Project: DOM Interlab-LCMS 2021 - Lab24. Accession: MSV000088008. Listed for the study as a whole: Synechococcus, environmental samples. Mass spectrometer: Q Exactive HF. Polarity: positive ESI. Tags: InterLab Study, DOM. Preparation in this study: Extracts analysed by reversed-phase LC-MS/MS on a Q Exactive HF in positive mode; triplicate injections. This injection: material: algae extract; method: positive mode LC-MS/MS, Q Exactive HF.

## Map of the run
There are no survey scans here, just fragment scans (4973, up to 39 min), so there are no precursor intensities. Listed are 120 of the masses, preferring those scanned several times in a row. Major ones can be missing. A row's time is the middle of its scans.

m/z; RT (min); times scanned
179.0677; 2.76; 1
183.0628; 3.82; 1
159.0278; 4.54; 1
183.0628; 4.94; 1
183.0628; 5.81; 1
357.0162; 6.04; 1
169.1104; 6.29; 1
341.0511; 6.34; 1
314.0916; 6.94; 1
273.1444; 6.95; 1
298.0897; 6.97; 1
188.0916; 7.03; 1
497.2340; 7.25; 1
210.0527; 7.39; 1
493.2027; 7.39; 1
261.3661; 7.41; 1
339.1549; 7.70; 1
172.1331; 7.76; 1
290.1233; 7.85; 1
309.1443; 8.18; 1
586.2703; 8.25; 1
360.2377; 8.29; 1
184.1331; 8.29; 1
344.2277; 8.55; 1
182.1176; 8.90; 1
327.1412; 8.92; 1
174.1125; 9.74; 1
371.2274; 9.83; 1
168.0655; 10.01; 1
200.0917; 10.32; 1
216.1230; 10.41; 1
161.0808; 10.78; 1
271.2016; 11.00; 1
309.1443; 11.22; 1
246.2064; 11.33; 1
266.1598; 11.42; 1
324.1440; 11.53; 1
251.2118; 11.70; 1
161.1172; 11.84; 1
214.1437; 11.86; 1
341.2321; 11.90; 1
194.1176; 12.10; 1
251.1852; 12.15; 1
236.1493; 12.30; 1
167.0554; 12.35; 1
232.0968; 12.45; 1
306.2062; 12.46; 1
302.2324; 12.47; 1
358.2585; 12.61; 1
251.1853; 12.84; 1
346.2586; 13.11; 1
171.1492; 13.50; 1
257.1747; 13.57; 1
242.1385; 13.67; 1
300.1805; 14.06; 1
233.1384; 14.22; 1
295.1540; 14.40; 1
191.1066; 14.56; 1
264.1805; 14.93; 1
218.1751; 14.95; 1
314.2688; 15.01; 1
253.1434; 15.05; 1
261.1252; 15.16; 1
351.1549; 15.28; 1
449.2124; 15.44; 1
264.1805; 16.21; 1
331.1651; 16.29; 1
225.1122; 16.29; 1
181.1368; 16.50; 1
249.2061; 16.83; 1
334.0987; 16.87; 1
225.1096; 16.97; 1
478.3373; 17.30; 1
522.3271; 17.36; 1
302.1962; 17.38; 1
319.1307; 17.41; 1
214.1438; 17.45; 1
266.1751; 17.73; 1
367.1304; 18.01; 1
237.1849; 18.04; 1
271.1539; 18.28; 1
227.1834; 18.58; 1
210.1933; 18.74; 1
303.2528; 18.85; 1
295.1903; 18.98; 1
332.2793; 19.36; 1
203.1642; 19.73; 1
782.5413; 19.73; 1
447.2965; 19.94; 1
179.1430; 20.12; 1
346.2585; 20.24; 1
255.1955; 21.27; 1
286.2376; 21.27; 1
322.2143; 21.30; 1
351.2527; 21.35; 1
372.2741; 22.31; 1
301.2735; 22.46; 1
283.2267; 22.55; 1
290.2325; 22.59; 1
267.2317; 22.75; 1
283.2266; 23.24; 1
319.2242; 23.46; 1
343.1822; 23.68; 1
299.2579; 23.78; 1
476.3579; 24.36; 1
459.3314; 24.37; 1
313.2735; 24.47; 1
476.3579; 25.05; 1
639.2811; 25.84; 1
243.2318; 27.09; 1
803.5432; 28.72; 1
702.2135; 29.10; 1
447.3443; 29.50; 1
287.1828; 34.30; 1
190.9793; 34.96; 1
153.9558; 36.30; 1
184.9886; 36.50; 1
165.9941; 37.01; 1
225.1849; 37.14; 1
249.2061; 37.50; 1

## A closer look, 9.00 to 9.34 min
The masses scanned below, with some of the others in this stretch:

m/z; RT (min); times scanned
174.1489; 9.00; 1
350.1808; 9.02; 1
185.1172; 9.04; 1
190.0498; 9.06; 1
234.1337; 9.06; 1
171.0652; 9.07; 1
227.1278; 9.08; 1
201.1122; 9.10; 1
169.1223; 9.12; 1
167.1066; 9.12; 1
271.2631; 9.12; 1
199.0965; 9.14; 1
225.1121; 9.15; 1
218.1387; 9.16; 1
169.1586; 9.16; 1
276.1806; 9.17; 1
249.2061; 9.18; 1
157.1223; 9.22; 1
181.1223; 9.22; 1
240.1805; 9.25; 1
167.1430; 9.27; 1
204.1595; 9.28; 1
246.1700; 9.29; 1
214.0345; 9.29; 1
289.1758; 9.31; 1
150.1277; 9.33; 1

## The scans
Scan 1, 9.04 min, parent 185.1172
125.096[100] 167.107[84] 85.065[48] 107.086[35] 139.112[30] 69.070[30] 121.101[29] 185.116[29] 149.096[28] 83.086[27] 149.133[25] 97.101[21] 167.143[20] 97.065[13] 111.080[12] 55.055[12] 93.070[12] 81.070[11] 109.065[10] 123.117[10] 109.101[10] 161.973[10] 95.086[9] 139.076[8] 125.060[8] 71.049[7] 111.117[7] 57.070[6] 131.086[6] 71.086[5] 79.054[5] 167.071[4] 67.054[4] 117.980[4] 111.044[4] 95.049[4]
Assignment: Ion C10H17O3+, likely [M+H]+ of C10H16O3; structure open.
Candidates for C10H16O3 [M+H]+, with the chance of each: 3-isopropenyl-6-oxoheptanoic acid, C=C(C)C(CCC(C)=O)CC(=O)O 0.14 | something else 0.86
Annotated peaks: 55.055 C4H7+ | 57.070 C4H9+ | 69.070 C5H9+ | 71.049 C4H7O+ | 71.086 C5H11+ | 79.054 C6H7+ | 81.070 C6H9+ | 83.086 C6H11+ | 85.065 C5H9O+ | 93.070 C7H9+ loss of C3H8O3 | 95.086 C7H11+ loss of C3H6O3 | 97.065 C6H9O+ loss of C4H8O2 | 97.101 C7H13+ loss of C3H4O3 | 107.086 C8H11+ loss of C2H6O3 | 109.065 C7H9O+ loss of C3H8O2 | 109.101 C8H13+ loss of C2H4O3 | 111.080 C7H11O+ loss of C3H6O2 | 111.117 C8H15+ loss of C2H2O3 | 123.117 C9H15+ loss of CH2O3 | 125.060 C7H9O2+ loss of C3H8O | 125.096 C8H13O+ loss of C2H4O2 | 131.086 C10H11+ loss of 3 H2O | 139.076 C8H11O2+ loss of C2H6O | 139.112 C9H15O+ loss of CH2O2 | 149.096 C10H13O+ loss of 2 H2O | 167.107 C10H15O2+ loss of H2O | 185.116 C10H17O3+ precursor

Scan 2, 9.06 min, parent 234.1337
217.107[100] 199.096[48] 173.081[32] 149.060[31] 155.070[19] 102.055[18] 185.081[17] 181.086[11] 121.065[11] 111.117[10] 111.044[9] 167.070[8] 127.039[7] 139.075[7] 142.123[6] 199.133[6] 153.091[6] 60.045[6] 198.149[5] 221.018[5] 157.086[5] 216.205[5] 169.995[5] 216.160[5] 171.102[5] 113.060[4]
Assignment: Ion C10H20NO5+, likely [M+NH4]+ of C10H16O5; structure open.
Annotated peaks: 111.044 C6H7O2+ | 111.117 C8H15+ | 121.065 C8H9O+ | 127.039 C6H7O3+ | 139.075 C8H11O2+ | 149.060 C9H9O2+ | 153.091 C9H13O2+ | 155.070 C8H11O3+ | 157.086 C8H13O3+ loss of C2H7NO2 | 167.070 C9H11O3+ | 171.102 C9H15O3+ loss of CH5NO2 | 173.081 C8H13O4+ loss of C2H7NO | 181.086 C10H13O3+ loss of 2 H2O + NH3 | 185.081 C9H13O4+ | 199.096 C10H15O4+ loss of H2O + NH3 | 217.107 C10H17O5+ loss of NH3

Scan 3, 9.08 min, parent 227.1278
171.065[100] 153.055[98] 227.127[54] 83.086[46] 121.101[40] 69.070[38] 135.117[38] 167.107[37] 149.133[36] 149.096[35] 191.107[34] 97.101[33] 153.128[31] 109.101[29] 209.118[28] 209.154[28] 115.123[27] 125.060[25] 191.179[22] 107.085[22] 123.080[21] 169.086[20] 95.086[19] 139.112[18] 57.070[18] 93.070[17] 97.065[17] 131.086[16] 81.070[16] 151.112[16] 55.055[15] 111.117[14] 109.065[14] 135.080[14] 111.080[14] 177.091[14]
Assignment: Ion formula C12H19O4+; adduct and structure open.
Annotated peaks: 55.055 C4H7+ | 57.070 C4H9+ | 69.070 C5H9+ | 81.070 C6H9+ | 83.086 C6H11+ | 93.070 C7H9+ | 95.086 C7H11+ | 97.065 C6H9O+ | 97.101 C7H13+ | 107.085 C8H11+ | 109.065 C7H9O+ | 109.101 C8H13+ | 111.080 C7H11O+ | 111.117 C8H15+ | 123.080 C8H11O+ | 125.060 C7H9O2+ | 131.086 C10H11+ | 135.080 C9H11O+ loss of C3H8O3 | 135.117 C10H15+ loss of C2H4O4 | 139.112 C9H15O+ loss of C3H4O3 | 149.096 C10H13O+ loss of C2H6O3 | 149.133 C11H17+ loss of CH2O4 | 151.112 C10H15O+ loss of C2H4O3 | 153.055 C8H9O3+ loss of C4H10O | 153.128 C10H17O+ loss of C2H2O3 | 167.107 C10H15O2+ loss of C2H4O2 | 169.086 C9H13O3+ loss of C3H6O | 171.065 C8H11O4+ loss of C4H8 | 177.091 C11H13O2+ | 191.107 C12H15O2+ loss of 2 H2O | 209.118 C12H17O3+ loss of H2O | 227.127 C12H19O4+ precursor

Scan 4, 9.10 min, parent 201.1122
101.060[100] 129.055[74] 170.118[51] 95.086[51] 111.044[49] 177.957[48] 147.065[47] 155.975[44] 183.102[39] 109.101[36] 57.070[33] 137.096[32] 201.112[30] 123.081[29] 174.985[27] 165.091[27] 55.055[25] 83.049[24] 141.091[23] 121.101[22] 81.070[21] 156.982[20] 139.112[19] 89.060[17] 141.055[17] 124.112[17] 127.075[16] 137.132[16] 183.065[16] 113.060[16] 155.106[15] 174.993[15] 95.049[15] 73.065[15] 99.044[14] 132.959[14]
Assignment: Ion formula C10H17O4+; adduct and structure open.
Annotated peaks: 55.055 C4H7+ | 57.070 C4H9+ | 73.065 C4H9O+ | 81.070 C6H9+ | 83.049 C5H7O+ | 89.060 C4H9O2+ | 95.049 C6H7O+ | 95.086 C7H11+ | 99.044 C5H7O2+ | 101.060 C5H9O2+ | 109.101 C8H13+ loss of C2H4O4 | 111.044 C6H7O2+ loss of C4H10O2 | 113.060 C6H9O2+ loss of C4H8O2 | 123.081 C8H11O+ loss of C2H6O3 | 127.075 C7H11O2+ loss of C3H6O2 | 129.055 C6H9O3+ loss of C4H8O | 137.096 C9H13O+ loss of CH2O2 + H2O | 139.112 C9H15O+ loss of CH2O3 | 141.055 C7H9O3+ loss of C3H8O | 141.091 C8H13O2+ loss of C2H4O2 | 147.065 C6H11O4+ loss of C4H6 | 155.106 C9H15O2+ loss of CH2O2 | 165.091 C10H13O2+ loss of 2 H2O | 183.102 C10H15O3+ loss of H2O | 201.112 C10H17O4+ precursor

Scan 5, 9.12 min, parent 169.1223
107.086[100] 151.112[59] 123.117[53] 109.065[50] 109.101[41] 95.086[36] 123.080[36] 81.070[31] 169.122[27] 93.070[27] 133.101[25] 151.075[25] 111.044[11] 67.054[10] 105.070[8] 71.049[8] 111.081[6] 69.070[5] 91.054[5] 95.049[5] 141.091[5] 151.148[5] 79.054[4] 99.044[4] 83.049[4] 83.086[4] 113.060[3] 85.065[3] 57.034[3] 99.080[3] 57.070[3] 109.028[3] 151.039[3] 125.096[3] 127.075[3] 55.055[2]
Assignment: Ion formula C10H17O2+; adduct and structure open.
Annotated peaks: 67.054 C5H7+ | 69.070 C5H9+ | 71.049 C4H7O+ loss of C6H10O | 81.070 C6H9+ loss of C4H8O2 | 91.054 C7H7+ | 93.070 C7H9+ loss of C3H8O2 | 95.049 C6H7O+ loss of C4H10O | 95.086 C7H11+ loss of C3H6O2 | 105.070 C8H9+ | 107.086 C8H11+ loss of C2H6O2 | 109.065 C7H9O+ loss of C3H8O | 109.101 C8H13+ loss of C2H4O2 | 111.044 C6H7O2+ loss of C4H10 | 111.081 C7H11O+ loss of C3H6O | 123.080 C8H11O+ loss of C2H6O | 123.117 C9H15+ loss of CH2O2 | 133.101 C10H13+ loss of 2 H2O | 141.091 C8H13O2+ loss of C2H4 | 151.112 C10H15O+ loss of H2O | 169.122 C10H17O2+ precursor

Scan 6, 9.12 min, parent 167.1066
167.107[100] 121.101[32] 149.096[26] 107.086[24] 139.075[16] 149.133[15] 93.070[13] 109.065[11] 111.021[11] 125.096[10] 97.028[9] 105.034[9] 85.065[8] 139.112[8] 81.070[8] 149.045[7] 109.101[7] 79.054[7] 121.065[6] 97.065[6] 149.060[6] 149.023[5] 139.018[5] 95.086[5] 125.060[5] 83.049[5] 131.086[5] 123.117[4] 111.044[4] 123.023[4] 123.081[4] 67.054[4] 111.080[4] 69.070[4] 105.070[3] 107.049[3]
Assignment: Ion formula C10H15O2+; adduct and structure open. May be an in-source fragment.
Annotated peaks: 67.054 C5H7+ | 69.070 C5H9+ loss of C5H6O2 | 79.054 C6H7+ loss of C4H8O2 | 81.070 C6H9+ loss of C4H6O2 | 83.049 C5H7O+ loss of C5H8O | 85.065 C5H9O+ loss of C5H6O | 93.070 C7H9+ loss of C3H6O2 | 95.086 C7H11+ loss of C3H4O2 | 97.028 C5H5O2+ loss of C5H10 | 97.065 C6H9O+ loss of C4H6O | 105.034 C7H5O+ | 105.070 C8H9+ loss of C2H6O2 | 107.049 C7H7O+ loss of C3H8O | 107.086 C8H11+ loss of C2H4O2 | 109.065 C7H9O+ loss of C3H6O | 109.101 C8H13+ loss of C2H2O2 | 111.044 C6H7O2+ loss of C4H8 | 111.080 C7H11O+ loss of C3H4O | 121.065 C8H9O+ loss of C2H6O | 123.081 C8H11O+ loss of C2H4O | 123.117 C9H15+ loss of CO2 | 125.060 C7H9O2+ loss of C3H6 | 125.096 C8H13O+ loss of C2H2O | 131.086 C10H11+ loss of 2 H2O | 139.075 C8H11O2+ loss of C2H4 | 139.112 C9H15O+ loss of CO | 149.096 C10H13O+ loss of H2O | 167.107 C10H15O2+ precursor

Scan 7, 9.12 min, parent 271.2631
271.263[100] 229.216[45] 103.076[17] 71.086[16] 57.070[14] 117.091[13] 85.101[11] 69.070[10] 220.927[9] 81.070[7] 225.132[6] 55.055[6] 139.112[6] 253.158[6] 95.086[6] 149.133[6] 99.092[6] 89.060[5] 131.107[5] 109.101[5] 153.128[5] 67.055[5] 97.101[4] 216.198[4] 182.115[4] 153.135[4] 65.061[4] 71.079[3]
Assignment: Ion C17H35O2+, likely [M+H]+ of C17H34O2; structure open.
Candidates for C17H34O2 [M+H]+, with the chance of each: Isopropyl myristate, CCCCCCCCCCCCCC(=O)OC(C)C 0.19 | Propyl tetradecanoate, CCCCCCCCCCCCCC(=O)OCCC 0.06 | something else 0.75
Annotated peaks: 55.055 C4H7+ | 57.070 C4H9+ | 67.055 C5H7+ | 69.070 C5H9+ | 71.086 C5H11+ | 81.070 C6H9+ | 85.101 C6H13+ | 95.086 C7H11+ | 97.101 C7H13+ | 103.076 C5H11O2+ | 109.101 C8H13+ | 117.091 C6H13O2+ | 131.107 C7H15O2+ | 139.112 C9H15O+ | 149.133 C11H17+ | 229.216 C14H29O2+ loss of C3H6 | 271.263 C17H35O2+ precursor

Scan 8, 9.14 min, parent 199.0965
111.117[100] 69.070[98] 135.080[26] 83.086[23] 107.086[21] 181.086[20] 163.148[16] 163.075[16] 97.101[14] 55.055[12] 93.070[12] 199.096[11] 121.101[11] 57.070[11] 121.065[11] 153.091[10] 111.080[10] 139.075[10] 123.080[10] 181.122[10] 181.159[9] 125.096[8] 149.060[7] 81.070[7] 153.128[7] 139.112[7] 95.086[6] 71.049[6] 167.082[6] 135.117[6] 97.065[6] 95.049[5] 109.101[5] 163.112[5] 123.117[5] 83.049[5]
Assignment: Ion formula C10H15O4+; adduct and structure open.
Annotated peaks: 55.055 C4H7+ | 57.070 C4H9+ | 69.070 C5H9+ | 71.049 C4H7O+ | 81.070 C6H9+ | 83.049 C5H7O+ | 83.086 C6H11+ | 93.070 C7H9+ | 95.049 C6H7O+ | 95.086 C7H11+ | 97.065 C6H9O+ | 97.101 C7H13+ | 107.086 C8H11+ loss of C2H4O4 | 109.101 C8H13+ loss of C2H2O4 | 111.080 C7H11O+ loss of C3H4O3 | 111.117 C8H15+ loss of C2O4 | 121.065 C8H9O+ loss of C2H6O3 | 123.080 C8H11O+ loss of C2H4O3 | 125.096 C8H13O+ loss of C2H2O3 | 135.080 C9H11O+ loss of CH2O2 + H2O | 139.075 C8H11O2+ loss of C2H4O2 | 149.060 C9H9O2+ | 153.091 C9H13O2+ loss of CH2O2 | 163.075 C10H11O2+ loss of 2 H2O | 181.086 C10H13O3+ loss of H2O | 199.096 C10H15O4+ precursor

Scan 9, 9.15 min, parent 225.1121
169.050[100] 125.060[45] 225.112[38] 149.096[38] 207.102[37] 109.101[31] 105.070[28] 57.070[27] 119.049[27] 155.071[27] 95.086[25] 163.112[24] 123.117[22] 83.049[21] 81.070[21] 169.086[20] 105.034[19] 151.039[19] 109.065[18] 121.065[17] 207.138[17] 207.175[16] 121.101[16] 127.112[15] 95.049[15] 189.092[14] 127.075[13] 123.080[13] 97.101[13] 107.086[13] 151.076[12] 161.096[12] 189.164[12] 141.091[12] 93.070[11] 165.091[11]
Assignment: Ion C12H17O4+, likely [M+H]+ of C12H16O4; structure open.
Annotated peaks: 57.070 C4H9+ | 81.070 C6H9+ | 83.049 C5H7O+ | 93.070 C7H9+ | 95.049 C6H7O+ | 95.086 C7H11+ | 97.101 C7H13+ | 105.034 C7H5O+ | 105.070 C8H9+ | 107.086 C8H11+ | 109.065 C7H9O+ | 109.101 C8H13+ | 119.049 C8H7O+ | 121.065 C8H9O+ | 123.080 C8H11O+ | 123.117 C9H15+ | 125.060 C7H9O2+ | 127.075 C7H11O2+ loss of C5H6O2 | 127.112 C8H15O+ loss of C4H2O3 | 141.091 C8H13O2+ loss of C4H4O2 | 149.096 C10H13O+ loss of C2H4O3 | 151.039 C8H7O3+ loss of C4H10O | 151.076 C9H11O2+ loss of C3H6O2 | 155.071 C8H11O3+ loss of C4H6O | 161.096 C11H13O+ loss of CH2O2 + H2O | 163.112 C11H15O+ loss of CH2O3 | 165.091 C10H13O2+ loss of C2H4O2 | 169.050 C8H9O4+ loss of C4H8 | 169.086 C9H13O3+ loss of C3H4O | 189.092 C12H13O2+ loss of 2 H2O | 207.102 C12H15O3+ loss of H2O | 225.112 C12H17O4+ precursor

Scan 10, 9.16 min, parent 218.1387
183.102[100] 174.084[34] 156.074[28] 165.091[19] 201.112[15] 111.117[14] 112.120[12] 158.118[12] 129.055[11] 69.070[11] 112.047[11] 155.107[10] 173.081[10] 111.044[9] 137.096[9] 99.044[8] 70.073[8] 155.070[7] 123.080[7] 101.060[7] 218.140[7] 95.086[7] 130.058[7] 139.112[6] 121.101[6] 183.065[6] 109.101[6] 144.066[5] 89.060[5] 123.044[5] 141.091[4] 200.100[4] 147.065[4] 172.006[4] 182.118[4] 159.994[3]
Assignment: Ion C10H20NO4+, likely [M+NH4]+ of C10H16O4; structure open.
Annotated peaks: 69.070 C5H9+ | 89.060 C4H9O2+ | 95.086 C7H11+ | 99.044 C5H7O2+ | 101.060 C5H9O2+ | 109.101 C8H13+ | 111.044 C6H7O2+ | 111.117 C8H15+ | 123.044 C7H7O2+ | 123.080 C8H11O+ | 129.055 C6H9O3+ loss of C4H11NO | 137.096 C9H13O+ | 139.112 C9H15O+ loss of CH5NO3 | 141.091 C8H13O2+ loss of C2H7NO2 | 147.065 C6H11O4+ loss of C4H9N | 155.070 C8H11O3+ | 155.107 C9H15O2+ loss of CH5NO2 | 158.118 C8H16NO2+ loss of C2H4O2 | 165.091 C10H13O2+ loss of 2 H2O + NH3 | 173.081 C8H13O4+ loss of C2H7N | 183.102 C10H15O3+ loss of H2O + NH3 | 201.112 C10H17O4+ loss of NH3 | 218.140 C10H20NO4+ precursor

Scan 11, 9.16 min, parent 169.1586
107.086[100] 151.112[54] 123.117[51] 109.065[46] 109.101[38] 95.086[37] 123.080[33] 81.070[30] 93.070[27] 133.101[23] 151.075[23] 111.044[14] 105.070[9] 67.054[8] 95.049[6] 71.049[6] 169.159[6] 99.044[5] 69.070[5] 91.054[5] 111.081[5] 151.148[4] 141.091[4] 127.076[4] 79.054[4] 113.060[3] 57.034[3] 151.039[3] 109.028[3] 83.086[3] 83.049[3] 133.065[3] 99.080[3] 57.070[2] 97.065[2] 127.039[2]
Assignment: Ion C11H21O+, likely [M+H]+ of C11H20O; structure open.
Annotated peaks: 67.054 C5H7+ | 69.070 C5H9+ | 71.049 C4H7O+ loss of C7H14 | 81.070 C6H9+ loss of C5H12O | 95.086 C7H11+ loss of C4H10O | 107.086 C8H11+ | 109.101 C8H13+ loss of C3H8O | 111.081 C7H11O+ loss of C4H10 | 123.117 C9H15+ loss of C2H6O | 151.148 C11H19+ loss of H2O | 169.159 C11H21O+ precursor

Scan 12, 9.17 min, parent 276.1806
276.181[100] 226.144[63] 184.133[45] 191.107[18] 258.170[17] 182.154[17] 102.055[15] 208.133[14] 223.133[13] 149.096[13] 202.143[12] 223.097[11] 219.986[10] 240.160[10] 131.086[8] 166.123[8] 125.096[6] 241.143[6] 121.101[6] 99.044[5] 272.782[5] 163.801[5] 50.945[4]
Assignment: Ion C13H26NO5+, likely [M+H]+ of C13H25NO5; structure open.
Annotated peaks: 99.044 C5H7O2+ | 102.055 C4H8NO2+ | 125.096 C8H13O+ | 131.086 C10H11+ | 149.096 C10H13O+ | 166.123 C10H16NO+ | 182.154 C11H20NO+ loss of C2H6O4 | 184.133 C10H18NO2+ loss of C3H8O3 | 191.107 C12H15O2+ | 202.143 C10H20NO3+ loss of C3H6O2 | 208.133 C12H18NO2+ | 223.133 C13H19O3+ loss of 2 H2O + NH3 | 226.144 C12H20NO3+ | 240.160 C13H22NO3+ loss of 2 H2O | 241.143 C13H21O4+ loss of H2O + NH3 | 258.170 C13H24NO4+ loss of H2O | 276.181 C13H26NO5+ precursor

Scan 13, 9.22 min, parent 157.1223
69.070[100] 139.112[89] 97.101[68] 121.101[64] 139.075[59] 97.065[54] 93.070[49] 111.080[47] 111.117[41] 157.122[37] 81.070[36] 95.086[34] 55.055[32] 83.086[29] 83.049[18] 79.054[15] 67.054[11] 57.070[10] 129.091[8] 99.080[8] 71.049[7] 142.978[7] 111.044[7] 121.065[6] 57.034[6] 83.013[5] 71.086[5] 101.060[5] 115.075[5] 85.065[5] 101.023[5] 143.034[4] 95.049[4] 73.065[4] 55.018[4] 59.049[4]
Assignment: Ion C9H17O2+, likely [M+H]+ of C9H16O2; structure open. Class: Lactones.
Candidates for C9H16O2 [M+H]+, with the chance of each: Delta-nonalactone, CCCCC1CCCC(=O)O1 0.10 | Allyl hexanoate, C=CCOC(=O)CCCCC 0.08 | Hept-trans-2-en-1-yl acetate, CCCCC=CCOC(C)=O 0.06 | 8-ethyloxocan-2-one, CCC1CCCCCC(=O)O1 0.06 | -Nonanolactone, CCCCCC1CCC(=O)O1 0.05 | something else 0.65
Annotated peaks: 55.055 C4H7+ | 57.034 C3H5O+ | 57.070 C4H9+ | 67.054 C5H7+ loss of C4H10O2 | 69.070 C5H9+ loss of C4H8O2 | 71.049 C4H7O+ loss of C5H10O | 71.086 C5H11+ loss of C4H6O2 | 73.065 C4H9O+ loss of C5H8O | 79.054 C6H7+ | 81.070 C6H9+ loss of C3H8O2 | 83.049 C5H7O+ loss of C4H10O | 83.086 C6H11+ loss of C3H6O2 | 85.065 C5H9O+ loss of C4H8O | 93.070 C7H9+ | 95.049 C6H7O+ | 95.086 C7H11+ loss of C2H6O2 | 97.065 C6H9O+ loss of C3H8O | 97.101 C7H13+ loss of C2H4O2 | 99.080 C6H11O+ loss of C3H6O | 101.060 C5H9O2+ loss of C4H8 | 111.080 C7H11O+ loss of C2H6O | 111.117 C8H15+ loss of CH2O2 | 115.075 C6H11O2+ loss of C3H6 | 129.091 C7H13O2+ loss of C2H4 | 139.112 C9H15O+ loss of H2O | 157.122 C9H17O2+ precursor

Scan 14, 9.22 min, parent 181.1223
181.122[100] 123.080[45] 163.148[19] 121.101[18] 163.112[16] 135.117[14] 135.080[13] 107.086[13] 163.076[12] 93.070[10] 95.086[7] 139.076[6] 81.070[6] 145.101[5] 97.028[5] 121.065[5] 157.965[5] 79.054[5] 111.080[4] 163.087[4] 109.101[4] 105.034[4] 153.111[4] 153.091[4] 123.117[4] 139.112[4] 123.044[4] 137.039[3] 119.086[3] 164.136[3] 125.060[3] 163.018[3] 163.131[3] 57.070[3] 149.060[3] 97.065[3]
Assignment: Ion formula C11H17O2+; adduct and structure open.
Candidates for C11H16O2 [M+H]+, with the chance of each: Dihydroactinidiolide, CC1(C)CCCC2(C)OC(=O)C=C12 0.09 | CC1=C(C)C2(C)CC(=O)OC2(C)C1 0.04 | something else 0.87
Annotated peaks: 57.070 C4H9+ | 79.054 C6H7+ | 81.070 C6H9+ | 93.070 C7H9+ loss of C4H8O2 | 95.086 C7H11+ loss of C4H6O2 | 97.028 C5H5O2+ loss of C6H12 | 97.065 C6H9O+ loss of C5H8O | 107.086 C8H11+ loss of C3H6O2 | 109.101 C8H13+ loss of C3H4O2 | 111.080 C7H11O+ loss of C4H6O | 119.086 C9H11+ loss of C2H6O2 | 121.065 C8H9O+ loss of C3H8O | 123.044 C7H7O2+ loss of C4H10 | 123.080 C8H11O+ loss of C3H6O | 123.117 C9H15+ loss of C2H2O2 | 125.060 C7H9O2+ loss of C4H8 | 135.080 C9H11O+ loss of C2H6O | 135.117 C10H15+ loss of CH2O2 | 139.076 C8H11O2+ loss of C3H6 | 139.112 C9H15O+ loss of C2H2O | 145.101 C11H13+ loss of 2 H2O | 153.091 C9H13O2+ loss of C2H4 | 163.112 C11H15O+ loss of H2O | 181.122 C11H17O2+ precursor

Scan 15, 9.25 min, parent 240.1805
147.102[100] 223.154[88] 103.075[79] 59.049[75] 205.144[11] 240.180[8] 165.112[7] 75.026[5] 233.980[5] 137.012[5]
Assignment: [M+NH4]+ of C10H22O5: Tetraglyme, COCCOCCOCCOCCOC.
Candidates for C10H22O5 [M+NH4]+, with the chance of each: Tetraglyme, COCCOCCOCCOCCOC 0.96 | something else 0.04
Annotated peaks: 59.049 C3H7O+ | 103.075 C5H11O2+ (*CCOCCOC) | 147.102 C7H15O3+ (*CCOCCOCCOC) | 165.112 C7H17O4+ (*OCCOCCOCCOC) | 205.144 C10H21O4+ loss of H2O + NH3 | 223.154 C10H23O5+ loss of NH3 | 240.180 C10H26NO5+ precursor

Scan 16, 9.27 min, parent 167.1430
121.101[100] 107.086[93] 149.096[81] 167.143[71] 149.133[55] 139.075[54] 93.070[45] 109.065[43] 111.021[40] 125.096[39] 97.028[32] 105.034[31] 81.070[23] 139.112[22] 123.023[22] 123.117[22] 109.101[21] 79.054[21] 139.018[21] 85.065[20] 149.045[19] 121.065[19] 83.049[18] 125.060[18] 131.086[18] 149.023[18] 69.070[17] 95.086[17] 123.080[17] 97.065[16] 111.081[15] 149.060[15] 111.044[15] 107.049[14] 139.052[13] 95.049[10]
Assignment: Ion formula C11H19O+; adduct and structure open.
Annotated peaks: 69.070 C5H9+ loss of C6H10O | 79.054 C6H7+ loss of C5H12O | 81.070 C6H9+ loss of C5H10O | 83.049 C5H7O+ loss of C6H12 | 85.065 C5H9O+ loss of C6H10 | 93.070 C7H9+ loss of C4H10O | 95.049 C6H7O+ loss of C5H12 | 95.086 C7H11+ loss of C4H8O | 97.065 C6H9O+ loss of C5H10 | 107.086 C8H11+ loss of C3H8O | 109.065 C7H9O+ loss of C4H10 | 109.101 C8H13+ loss of C3H6O | 111.081 C7H11O+ loss of C4H8 | 123.080 C8H11O+ loss of C3H8 | 123.117 C9H15+ loss of C2H4O | 125.096 C8H13O+ loss of C3H6 | 139.112 C9H15O+ loss of C2H4 | 149.133 C11H17+ loss of H2O | 167.143 C11H19O+ precursor

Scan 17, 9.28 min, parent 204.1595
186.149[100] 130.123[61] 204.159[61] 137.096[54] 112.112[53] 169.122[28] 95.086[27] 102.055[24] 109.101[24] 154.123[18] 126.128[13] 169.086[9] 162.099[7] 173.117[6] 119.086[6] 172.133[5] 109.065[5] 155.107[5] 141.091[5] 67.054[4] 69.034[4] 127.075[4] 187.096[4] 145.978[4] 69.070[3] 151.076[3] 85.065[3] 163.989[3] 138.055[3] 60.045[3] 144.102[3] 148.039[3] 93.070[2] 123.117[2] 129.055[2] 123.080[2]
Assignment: Ion formula C10H22NO3+; adduct and structure open.
Annotated peaks: 95.086 C7H11+ | 102.055 C4H8NO2+ | 109.065 C7H9O+ | 109.101 C8H13+ | 112.112 C7H14N+ loss of C3H8O3 | 119.086 C9H11+ | 126.128 C8H16N+ loss of C2H6O3 | 130.123 C7H16NO+ loss of C3H6O2 | 137.096 C9H13O+ | 141.091 C8H13O2+ | 154.123 C9H16NO+ | 155.107 C9H15O2+ | 169.122 C10H17O2+ loss of H2O + NH3 | 172.133 C9H18NO2+ loss of CH4O | 173.117 C9H17O3+ loss of CH5N | 186.149 C10H20NO2+ loss of H2O | 204.159 C10H22NO3+ precursor

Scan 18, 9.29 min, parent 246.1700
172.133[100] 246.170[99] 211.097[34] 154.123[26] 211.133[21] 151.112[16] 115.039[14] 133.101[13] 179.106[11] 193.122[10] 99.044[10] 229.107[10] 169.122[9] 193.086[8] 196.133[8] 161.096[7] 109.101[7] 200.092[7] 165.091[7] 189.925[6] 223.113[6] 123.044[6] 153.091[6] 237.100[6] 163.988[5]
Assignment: Ion formula C12H24NO4+; adduct and structure open.
Annotated peaks: 99.044 C5H7O2+ | 109.101 C8H13+ | 115.039 C5H7O3+ | 123.044 C7H7O2+ | 133.101 C10H13+ | 151.112 C10H15O+ | 153.091 C9H13O2+ | 154.123 C9H16NO+ loss of C3H8O3 | 161.096 C11H13O+ | 165.091 C10H13O2+ | 169.122 C10H17O2+ loss of C2H7NO2 | 172.133 C9H18NO2+ loss of C3H6O2 | 179.106 C11H15O2+ | 193.122 C12H17O2+ loss of 2 H2O + NH3 | 196.133 C11H18NO2+ | 211.133 C12H19O3+ loss of H2O + NH3 | 246.170 C12H24NO4+ precursor

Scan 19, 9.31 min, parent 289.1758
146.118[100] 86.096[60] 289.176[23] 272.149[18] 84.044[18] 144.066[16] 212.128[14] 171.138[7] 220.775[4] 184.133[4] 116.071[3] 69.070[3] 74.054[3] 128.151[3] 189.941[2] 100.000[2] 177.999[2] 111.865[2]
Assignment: Ion C13H25N2O5+, likely [M+H]+ of C13H24N2O5; structure open.
Candidates for C13H24N2O5 [M+H]+, with the chance of each: COC(=O)C(N)CCC(=O)NC(CC(C)C)C(=O)OC (in silico) 0.13 | something else 0.87
Annotated peaks: 84.044 C4H6NO+ | 86.096 C5H12N+ | 144.066 C6H10NO3+ | 146.118 C7H16NO2+ | 171.138 C10H19O2+ | 184.133 C10H18NO2+ | 212.128 C11H18NO3+ loss of C2H7NO2 | 272.149 C13H22NO5+ loss of NH3 | 289.176 C13H25N2O5+ precursor

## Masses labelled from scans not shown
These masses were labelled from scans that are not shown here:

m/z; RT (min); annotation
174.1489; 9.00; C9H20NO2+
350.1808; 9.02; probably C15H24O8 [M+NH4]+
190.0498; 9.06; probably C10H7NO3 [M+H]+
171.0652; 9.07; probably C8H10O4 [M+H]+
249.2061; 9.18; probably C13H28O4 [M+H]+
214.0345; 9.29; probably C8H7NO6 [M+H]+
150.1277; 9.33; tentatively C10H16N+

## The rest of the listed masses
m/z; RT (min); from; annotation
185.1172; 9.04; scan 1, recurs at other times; probably C10H16O3 [M+H]+ (perhaps background, or a peak's tail)
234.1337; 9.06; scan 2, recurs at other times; probably C10H16O5 [M+NH4]+ (perhaps background, or a peak's tail)
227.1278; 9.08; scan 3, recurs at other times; C12H19O4+ (perhaps background, or a peak's tail)
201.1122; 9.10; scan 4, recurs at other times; C10H17O4+ (perhaps background, or a peak's tail)
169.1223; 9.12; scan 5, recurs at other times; C10H17O2+ (perhaps background, or a peak's tail)
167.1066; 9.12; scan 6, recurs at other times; C10H15O2+ (perhaps background, or a peak's tail)
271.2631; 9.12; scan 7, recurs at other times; probably C17H34O2 [M+H]+ (perhaps background, or a peak's tail)
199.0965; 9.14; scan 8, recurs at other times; C10H15O4+ (perhaps background, or a peak's tail)
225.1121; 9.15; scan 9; probably C12H16O4 [M+H]+
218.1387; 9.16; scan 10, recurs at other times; probably C10H16O4 [M+NH4]+ (perhaps background, or a peak's tail)
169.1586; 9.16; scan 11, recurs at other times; probably C11H20O [M+H]+ (perhaps background, or a peak's tail)
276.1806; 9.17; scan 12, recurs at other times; probably C13H25NO5 [M+H]+ (perhaps background, or a peak's tail)
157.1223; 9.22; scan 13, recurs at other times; probably C9H16O2 [M+H]+ (perhaps background, or a peak's tail)
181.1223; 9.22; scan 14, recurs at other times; C11H17O2+ (perhaps background, or a peak's tail)
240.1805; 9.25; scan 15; Tetraglyme, C10H22O5 [M+NH4]+, usually a lab contaminant
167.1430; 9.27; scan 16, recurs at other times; C11H19O+ (perhaps background, or a peak's tail)
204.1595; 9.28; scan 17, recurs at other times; C10H22NO3+ (perhaps background, or a peak's tail)
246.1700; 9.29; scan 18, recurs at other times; C12H24NO4+ (perhaps background, or a peak's tail)
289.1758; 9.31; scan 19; probably C13H24N2O5 [M+H]+